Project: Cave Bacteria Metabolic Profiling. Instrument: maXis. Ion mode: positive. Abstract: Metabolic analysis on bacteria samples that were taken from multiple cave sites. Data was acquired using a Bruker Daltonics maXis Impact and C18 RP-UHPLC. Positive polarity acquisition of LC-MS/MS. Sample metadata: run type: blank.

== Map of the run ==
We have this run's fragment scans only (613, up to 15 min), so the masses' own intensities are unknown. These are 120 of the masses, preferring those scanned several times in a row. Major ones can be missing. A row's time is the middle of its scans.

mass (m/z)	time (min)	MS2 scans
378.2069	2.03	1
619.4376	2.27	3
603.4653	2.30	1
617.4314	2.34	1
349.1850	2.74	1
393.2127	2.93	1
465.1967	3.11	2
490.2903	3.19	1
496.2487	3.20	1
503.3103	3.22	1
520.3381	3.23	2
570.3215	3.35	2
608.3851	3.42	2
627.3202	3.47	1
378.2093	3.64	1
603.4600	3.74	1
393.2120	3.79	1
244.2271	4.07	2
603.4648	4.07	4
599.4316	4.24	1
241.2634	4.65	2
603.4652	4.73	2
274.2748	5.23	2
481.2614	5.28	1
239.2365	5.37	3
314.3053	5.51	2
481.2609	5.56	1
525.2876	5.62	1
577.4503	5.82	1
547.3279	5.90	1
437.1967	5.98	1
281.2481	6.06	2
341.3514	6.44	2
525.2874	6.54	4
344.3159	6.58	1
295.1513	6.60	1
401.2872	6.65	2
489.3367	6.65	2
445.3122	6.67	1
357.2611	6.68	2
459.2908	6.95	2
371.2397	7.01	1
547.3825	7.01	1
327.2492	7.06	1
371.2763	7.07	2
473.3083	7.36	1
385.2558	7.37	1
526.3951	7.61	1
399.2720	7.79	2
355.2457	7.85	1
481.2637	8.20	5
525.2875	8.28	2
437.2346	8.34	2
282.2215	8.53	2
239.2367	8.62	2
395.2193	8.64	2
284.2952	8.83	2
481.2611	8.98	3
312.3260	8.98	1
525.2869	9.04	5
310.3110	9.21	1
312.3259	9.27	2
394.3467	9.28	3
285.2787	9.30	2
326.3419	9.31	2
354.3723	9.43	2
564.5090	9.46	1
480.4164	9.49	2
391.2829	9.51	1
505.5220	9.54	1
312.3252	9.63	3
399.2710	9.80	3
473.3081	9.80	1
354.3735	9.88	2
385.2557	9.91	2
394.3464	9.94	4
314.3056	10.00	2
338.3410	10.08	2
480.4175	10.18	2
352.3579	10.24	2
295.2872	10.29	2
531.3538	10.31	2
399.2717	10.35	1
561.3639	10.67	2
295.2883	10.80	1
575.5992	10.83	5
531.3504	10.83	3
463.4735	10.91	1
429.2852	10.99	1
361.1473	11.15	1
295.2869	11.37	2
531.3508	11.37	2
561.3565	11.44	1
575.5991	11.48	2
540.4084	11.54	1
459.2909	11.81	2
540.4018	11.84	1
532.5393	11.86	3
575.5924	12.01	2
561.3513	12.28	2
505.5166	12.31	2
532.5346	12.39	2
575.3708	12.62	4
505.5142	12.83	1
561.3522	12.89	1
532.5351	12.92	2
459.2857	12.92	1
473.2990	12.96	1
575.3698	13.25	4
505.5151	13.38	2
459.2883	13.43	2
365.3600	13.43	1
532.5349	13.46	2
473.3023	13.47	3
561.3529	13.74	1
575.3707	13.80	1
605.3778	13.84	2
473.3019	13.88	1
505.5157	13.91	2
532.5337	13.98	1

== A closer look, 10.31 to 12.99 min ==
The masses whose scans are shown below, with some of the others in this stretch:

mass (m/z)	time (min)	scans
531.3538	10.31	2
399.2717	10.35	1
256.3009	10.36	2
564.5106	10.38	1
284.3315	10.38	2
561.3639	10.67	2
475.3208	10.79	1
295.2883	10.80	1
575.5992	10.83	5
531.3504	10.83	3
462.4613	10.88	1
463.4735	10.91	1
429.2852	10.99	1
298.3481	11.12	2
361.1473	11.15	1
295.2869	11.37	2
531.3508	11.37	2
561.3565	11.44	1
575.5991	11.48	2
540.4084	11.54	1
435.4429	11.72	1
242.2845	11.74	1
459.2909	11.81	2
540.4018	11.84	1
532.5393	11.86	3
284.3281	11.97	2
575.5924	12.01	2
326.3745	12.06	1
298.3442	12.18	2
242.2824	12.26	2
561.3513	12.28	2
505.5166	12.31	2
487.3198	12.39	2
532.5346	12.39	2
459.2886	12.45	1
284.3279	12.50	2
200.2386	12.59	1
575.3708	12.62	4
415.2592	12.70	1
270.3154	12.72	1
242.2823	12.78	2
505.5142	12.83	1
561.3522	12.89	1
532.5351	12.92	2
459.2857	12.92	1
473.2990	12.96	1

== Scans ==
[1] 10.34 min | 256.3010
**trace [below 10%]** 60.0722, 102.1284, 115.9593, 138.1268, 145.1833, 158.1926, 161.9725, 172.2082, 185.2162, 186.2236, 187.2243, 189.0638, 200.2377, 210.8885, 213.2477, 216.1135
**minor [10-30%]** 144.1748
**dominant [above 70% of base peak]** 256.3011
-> Tentative composition C17H38N+. Confidence 0.78. Class: Organonitrogen compounds.
Annotated peaks: 102.1284 C6H16N+ | 144.1748 C9H22N+ | 186.2236 C12H28N+ (C5H10 lost) | 256.3011 C17H38N+ precursor

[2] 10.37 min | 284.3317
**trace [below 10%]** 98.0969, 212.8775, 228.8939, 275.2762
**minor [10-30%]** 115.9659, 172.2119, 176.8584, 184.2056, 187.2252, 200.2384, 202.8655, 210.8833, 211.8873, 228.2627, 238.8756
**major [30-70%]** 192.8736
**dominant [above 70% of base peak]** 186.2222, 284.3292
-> Tentative composition C19H42N+.

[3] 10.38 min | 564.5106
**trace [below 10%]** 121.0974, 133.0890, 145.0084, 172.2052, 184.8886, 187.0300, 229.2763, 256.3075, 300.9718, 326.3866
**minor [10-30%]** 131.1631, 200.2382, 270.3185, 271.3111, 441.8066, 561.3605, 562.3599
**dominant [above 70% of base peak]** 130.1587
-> Fragments with one fitting formula: 172.2052 C11H26N+, 130.1587 C8H20N+. No confident formula. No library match.

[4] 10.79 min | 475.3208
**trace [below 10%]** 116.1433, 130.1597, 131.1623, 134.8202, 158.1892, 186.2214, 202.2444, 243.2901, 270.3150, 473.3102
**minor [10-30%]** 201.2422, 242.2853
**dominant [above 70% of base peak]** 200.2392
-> Candidate ion formulas, none certain: C24H47N2O5S+, score 0.15. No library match.

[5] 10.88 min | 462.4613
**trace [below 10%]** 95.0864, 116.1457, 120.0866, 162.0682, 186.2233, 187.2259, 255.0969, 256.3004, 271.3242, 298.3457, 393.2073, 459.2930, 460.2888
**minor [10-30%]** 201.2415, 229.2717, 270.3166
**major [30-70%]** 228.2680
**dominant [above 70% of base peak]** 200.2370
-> Candidate ion formulas, none certain: C31H60NO+, score 0.21. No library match.

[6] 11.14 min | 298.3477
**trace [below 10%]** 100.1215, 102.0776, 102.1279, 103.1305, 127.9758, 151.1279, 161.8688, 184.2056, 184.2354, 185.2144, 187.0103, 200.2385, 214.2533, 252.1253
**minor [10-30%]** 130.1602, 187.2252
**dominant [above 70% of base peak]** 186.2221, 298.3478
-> Composition C20H44N+; not identified further. Confidence 0.97. Class: Organonitrogen compounds.
Annotated peaks: 102.1279 C6H16N+ | 130.1602 C8H20N+ | 184.2056 C12H26N+ | 186.2221 C12H28N+ | 214.2533 C14H32N+ (C6H12 lost) | 298.3478 C20H44N+ precursor

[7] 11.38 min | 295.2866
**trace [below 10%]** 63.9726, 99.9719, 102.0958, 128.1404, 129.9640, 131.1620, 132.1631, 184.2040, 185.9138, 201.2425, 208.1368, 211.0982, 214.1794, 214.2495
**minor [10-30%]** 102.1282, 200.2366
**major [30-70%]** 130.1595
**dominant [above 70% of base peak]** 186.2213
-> Fragments with one fitting formula: 130.1595 C8H20N+, 102.1282 C6H16N+. Candidate ion formulas, none certain: C17H35N4+, score 0.15. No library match.

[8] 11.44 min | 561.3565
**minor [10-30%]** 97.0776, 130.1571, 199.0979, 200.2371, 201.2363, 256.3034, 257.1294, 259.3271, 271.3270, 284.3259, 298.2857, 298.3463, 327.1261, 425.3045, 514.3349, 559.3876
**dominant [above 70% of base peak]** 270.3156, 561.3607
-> Fragments with one fitting formula: 97.0776 C5H9N2+. No confident formula. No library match.

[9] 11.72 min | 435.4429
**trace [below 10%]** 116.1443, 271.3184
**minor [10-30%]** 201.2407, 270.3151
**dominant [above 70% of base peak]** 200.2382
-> Candidate ion formulas, none certain: C27H55N4+, score 0.15. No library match.

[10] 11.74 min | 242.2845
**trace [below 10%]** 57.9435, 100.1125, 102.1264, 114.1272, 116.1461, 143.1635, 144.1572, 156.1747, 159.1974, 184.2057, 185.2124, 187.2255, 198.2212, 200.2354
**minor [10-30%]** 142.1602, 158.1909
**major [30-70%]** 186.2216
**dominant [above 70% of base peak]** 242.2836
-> Composition C16H36N+; not identified further. Confidence 1.00. Class: Organonitrogen compounds.
Annotated peaks: 100.1125 C6H14N+ | 102.1264 C6H16N+ | 114.1272 C7H16N+ | 142.1602 C9H20N+ | 156.1747 C10H22N+ (C6H14 lost) | 158.1909 C10H24N+ (C6H12 lost) | 184.2057 C12H26N+ (C4H10 lost) | 186.2216 C12H28N+ (C4H8 lost) | 198.2212 C13H28N+ (C3H8 lost) | 242.2836 C16H36N+ precursor

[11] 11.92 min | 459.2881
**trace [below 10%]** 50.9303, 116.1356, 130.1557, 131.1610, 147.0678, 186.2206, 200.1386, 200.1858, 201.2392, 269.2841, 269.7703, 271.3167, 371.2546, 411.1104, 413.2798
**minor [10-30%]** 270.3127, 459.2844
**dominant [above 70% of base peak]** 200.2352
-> Candidate ion formulas, none certain: C23H43N2O5S+, score 0.15. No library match.

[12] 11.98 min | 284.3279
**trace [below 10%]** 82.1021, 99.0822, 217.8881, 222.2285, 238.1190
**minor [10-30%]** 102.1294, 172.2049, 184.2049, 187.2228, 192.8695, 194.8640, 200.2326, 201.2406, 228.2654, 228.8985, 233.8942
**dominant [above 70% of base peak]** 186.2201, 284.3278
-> Tentative composition C19H42N+. A better scan would help confirm this. Confidence 0.72.
Annotated peaks: 102.1294 C6H16N+ | 172.2049 C11H26N+ | 184.2049 C12H26N+ | 186.2201 C12H28N+ (C7H14 lost)

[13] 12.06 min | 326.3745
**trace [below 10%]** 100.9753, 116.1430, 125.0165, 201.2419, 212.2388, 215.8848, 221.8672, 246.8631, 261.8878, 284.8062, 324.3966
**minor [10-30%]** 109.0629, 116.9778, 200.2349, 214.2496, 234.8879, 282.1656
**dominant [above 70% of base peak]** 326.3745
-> Tentative composition C22H48N+. A better scan would help confirm this.

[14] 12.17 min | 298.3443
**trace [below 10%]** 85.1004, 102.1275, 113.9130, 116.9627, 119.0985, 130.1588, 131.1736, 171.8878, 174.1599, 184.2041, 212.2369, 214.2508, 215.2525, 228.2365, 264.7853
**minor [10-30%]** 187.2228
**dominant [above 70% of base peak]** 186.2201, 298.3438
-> Composition C20H44N+; not identified further. Confidence 0.97. Class: Organonitrogen compounds.
Annotated peaks: 102.1275 C6H16N+ | 186.2201 C12H28N+ | 214.2508 C14H32N+ (C6H12 lost) | 298.3438 C20H44N+ precursor

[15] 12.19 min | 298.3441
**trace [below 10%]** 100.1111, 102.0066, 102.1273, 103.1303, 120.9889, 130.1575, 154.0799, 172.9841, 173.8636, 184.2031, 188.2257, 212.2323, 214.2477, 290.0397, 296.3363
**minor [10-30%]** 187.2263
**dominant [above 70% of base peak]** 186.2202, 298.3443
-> Tentative composition C20H44N+. Confidence 0.69. Class: Organonitrogen compounds. A better scan would help confirm this.
Annotated peaks: 102.1273 C6H16N+ | 186.2202 C12H28N+ | 298.3443 C20H44N+ precursor

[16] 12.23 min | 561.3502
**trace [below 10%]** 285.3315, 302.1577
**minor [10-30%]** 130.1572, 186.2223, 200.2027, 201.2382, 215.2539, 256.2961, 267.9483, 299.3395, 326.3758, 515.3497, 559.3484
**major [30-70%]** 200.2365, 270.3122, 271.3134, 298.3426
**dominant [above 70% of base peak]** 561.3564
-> Neutral losses: CH2O2 to 515.3497. Fragments with one fitting formula: 130.1572 C8H20N+. No confident formula. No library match.

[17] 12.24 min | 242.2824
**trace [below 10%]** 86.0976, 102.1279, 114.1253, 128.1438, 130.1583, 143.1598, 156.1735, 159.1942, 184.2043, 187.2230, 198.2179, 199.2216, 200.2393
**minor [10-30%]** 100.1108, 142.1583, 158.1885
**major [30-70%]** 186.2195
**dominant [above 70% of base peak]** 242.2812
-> Neutral losses: C4H8 to 186.2195. Fragments with one fitting formula: 156.1735 C10H22N+, 142.1583 C9H20N+, 130.1583 C8H20N+, 128.1438 C8H18N+, 102.1279 C6H16N+, 100.1108 C6H14N+. No confident formula. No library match.

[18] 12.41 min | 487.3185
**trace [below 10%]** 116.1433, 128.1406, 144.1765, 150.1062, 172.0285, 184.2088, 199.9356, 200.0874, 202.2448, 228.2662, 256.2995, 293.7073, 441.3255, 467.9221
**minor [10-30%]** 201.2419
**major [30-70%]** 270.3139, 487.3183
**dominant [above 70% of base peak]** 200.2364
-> Fragments with one fitting formula: 144.1765 C9H22N+, 116.1433 C7H18N+. No confident formula. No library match.

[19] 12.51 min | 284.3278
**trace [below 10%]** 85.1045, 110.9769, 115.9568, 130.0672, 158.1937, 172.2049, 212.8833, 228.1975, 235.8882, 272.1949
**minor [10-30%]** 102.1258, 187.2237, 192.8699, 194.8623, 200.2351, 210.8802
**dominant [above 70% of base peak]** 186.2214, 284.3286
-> Tentative composition C19H42N+. A better scan would help confirm this. Confidence 0.68.
Annotated peaks: 172.2049 C11H26N+ | 186.2214 C12H28N+ (C7H14 lost) | 284.3286 C19H42N+ precursor

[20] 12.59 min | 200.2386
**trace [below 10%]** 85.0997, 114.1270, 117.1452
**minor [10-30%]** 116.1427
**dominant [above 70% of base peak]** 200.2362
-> Composition C13H30N+; not identified further. Confidence 1.00. Class: Organonitrogen compounds.
Annotated peaks: 114.1270 C7H16N+ (C6H14 lost) | 116.1427 C7H18N+ (C6H12 lost)

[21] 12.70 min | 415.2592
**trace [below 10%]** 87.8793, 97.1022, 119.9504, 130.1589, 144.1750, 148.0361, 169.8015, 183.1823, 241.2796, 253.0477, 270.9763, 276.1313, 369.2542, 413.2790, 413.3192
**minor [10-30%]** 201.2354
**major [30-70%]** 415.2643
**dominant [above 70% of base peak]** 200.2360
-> Fragments with one fitting formula: 144.1750 C9H22N+, 130.1589 C8H20N+, 97.1022 C7H13+. No confident formula. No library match.

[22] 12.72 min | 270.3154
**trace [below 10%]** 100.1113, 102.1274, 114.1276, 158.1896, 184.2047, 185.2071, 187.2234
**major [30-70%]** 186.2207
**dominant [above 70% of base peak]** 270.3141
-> Composition C18H40N+; not identified further. Confidence 1.00. Class: Organonitrogen compounds.
Annotated peaks: 102.1274 C6H16N+ | 184.2047 C12H26N+ (C6H14 lost) | 186.2207 C12H28N+ (C6H12 lost) | 270.3141 C18H40N+ precursor

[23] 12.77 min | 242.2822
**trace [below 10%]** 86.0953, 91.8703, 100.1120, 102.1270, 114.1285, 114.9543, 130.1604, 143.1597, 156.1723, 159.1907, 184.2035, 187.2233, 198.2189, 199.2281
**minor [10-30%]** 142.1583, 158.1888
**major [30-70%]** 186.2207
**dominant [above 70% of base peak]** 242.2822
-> Composition C16H36N+; not identified further. Confidence 1.00. Class: Organonitrogen compounds.
Candidates for C16H36N [M]+, with the chance of each: dibutyl-ethyl-hexylazanium, CCCCCC[N+](CC)(CCCC)CCCC 18% | something else 82%
Annotated peaks: 100.1120 C6H14N+ | 102.1270 C6H16N+ | 130.1604 C8H20N+ | 142.1583 C9H20N+ | 158.1888 C10H24N+ (C6H12 lost) | 186.2207 C12H28N+ (C4H8 lost) | 242.2822 C16H36N+ precursor

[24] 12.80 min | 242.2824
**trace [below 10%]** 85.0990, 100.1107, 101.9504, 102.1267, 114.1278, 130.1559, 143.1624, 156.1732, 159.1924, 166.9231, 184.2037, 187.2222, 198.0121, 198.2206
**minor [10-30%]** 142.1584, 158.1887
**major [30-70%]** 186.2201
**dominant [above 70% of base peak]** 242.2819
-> Composition C16H36N+; not identified further. Confidence 1.00. Class: Organonitrogen compounds.
Candidates for C16H36N [M]+, with the chance of each: dibutyl-ethyl-hexylazanium, CCCCCC[N+](CC)(CCCC)CCCC 18% | something else 82%
Annotated peaks: 100.1107 C6H14N+ | 102.1267 C6H16N+ | 114.1278 C7H16N+ | 142.1584 C9H20N+ | 158.1887 C10H24N+ (C6H12 lost) | 186.2201 C12H28N+ (C4H8 lost) | 198.2206 C13H28N+ (C3H8 lost) | 242.2819 C16H36N+ precursor

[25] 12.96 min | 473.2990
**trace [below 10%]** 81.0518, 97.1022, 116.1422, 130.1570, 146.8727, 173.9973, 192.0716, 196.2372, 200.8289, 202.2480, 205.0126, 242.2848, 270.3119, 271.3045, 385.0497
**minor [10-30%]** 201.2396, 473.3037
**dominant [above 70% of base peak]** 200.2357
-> Candidate ion formulas, none certain: C27H41N2O5+, score 0.08. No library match.

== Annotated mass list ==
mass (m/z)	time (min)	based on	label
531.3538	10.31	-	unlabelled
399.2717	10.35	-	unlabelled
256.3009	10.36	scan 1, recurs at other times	tentatively C17H38N+ (perhaps background, or a peak's tail)
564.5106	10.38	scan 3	unlabelled
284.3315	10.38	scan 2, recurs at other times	tentatively C19H42N+ (perhaps background, or a peak's tail)
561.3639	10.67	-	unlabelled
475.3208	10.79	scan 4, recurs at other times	unlabelled (perhaps background, or a peak's tail)
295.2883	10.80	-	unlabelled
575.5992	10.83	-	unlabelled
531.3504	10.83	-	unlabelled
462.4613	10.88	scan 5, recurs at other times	unlabelled (perhaps background, or a peak's tail)
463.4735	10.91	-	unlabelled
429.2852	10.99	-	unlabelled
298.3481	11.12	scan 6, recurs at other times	C20H44N+ (perhaps background, or a peak's tail)
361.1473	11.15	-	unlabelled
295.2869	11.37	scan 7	unlabelled
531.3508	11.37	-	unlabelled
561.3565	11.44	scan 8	unlabelled
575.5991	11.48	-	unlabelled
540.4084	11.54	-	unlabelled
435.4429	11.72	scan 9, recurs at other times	unlabelled (perhaps background, or a peak's tail)
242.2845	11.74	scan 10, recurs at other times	C16H36N+ (perhaps background, or a peak's tail)
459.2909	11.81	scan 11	unlabelled
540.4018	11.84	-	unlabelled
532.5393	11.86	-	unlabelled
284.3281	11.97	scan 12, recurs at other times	tentatively C19H42N+ (perhaps background, or a peak's tail)
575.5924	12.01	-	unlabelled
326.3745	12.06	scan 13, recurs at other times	tentatively C22H48N+ (perhaps background, or a peak's tail)
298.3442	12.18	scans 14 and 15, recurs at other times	C20H44N+ (perhaps background, or a peak's tail)
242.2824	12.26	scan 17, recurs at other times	unlabelled (perhaps background, or a peak's tail)
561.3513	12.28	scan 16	unlabelled
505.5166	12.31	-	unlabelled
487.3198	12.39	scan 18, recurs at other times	unlabelled (perhaps background, or a peak's tail)
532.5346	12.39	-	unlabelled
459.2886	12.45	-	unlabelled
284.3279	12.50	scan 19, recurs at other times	tentatively C19H42N+ (perhaps background, or a peak's tail)
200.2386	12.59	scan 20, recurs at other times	C13H30N+ (perhaps background, or a peak's tail)
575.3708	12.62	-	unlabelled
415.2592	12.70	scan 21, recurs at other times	unlabelled (perhaps background, or a peak's tail)
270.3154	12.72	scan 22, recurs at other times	C18H40N+ (perhaps background, or a peak's tail)
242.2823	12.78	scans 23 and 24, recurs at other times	C16H36N+ (perhaps background, or a peak's tail)
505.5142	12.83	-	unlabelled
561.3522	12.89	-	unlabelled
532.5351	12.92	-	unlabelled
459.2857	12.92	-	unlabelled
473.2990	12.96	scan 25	unlabelled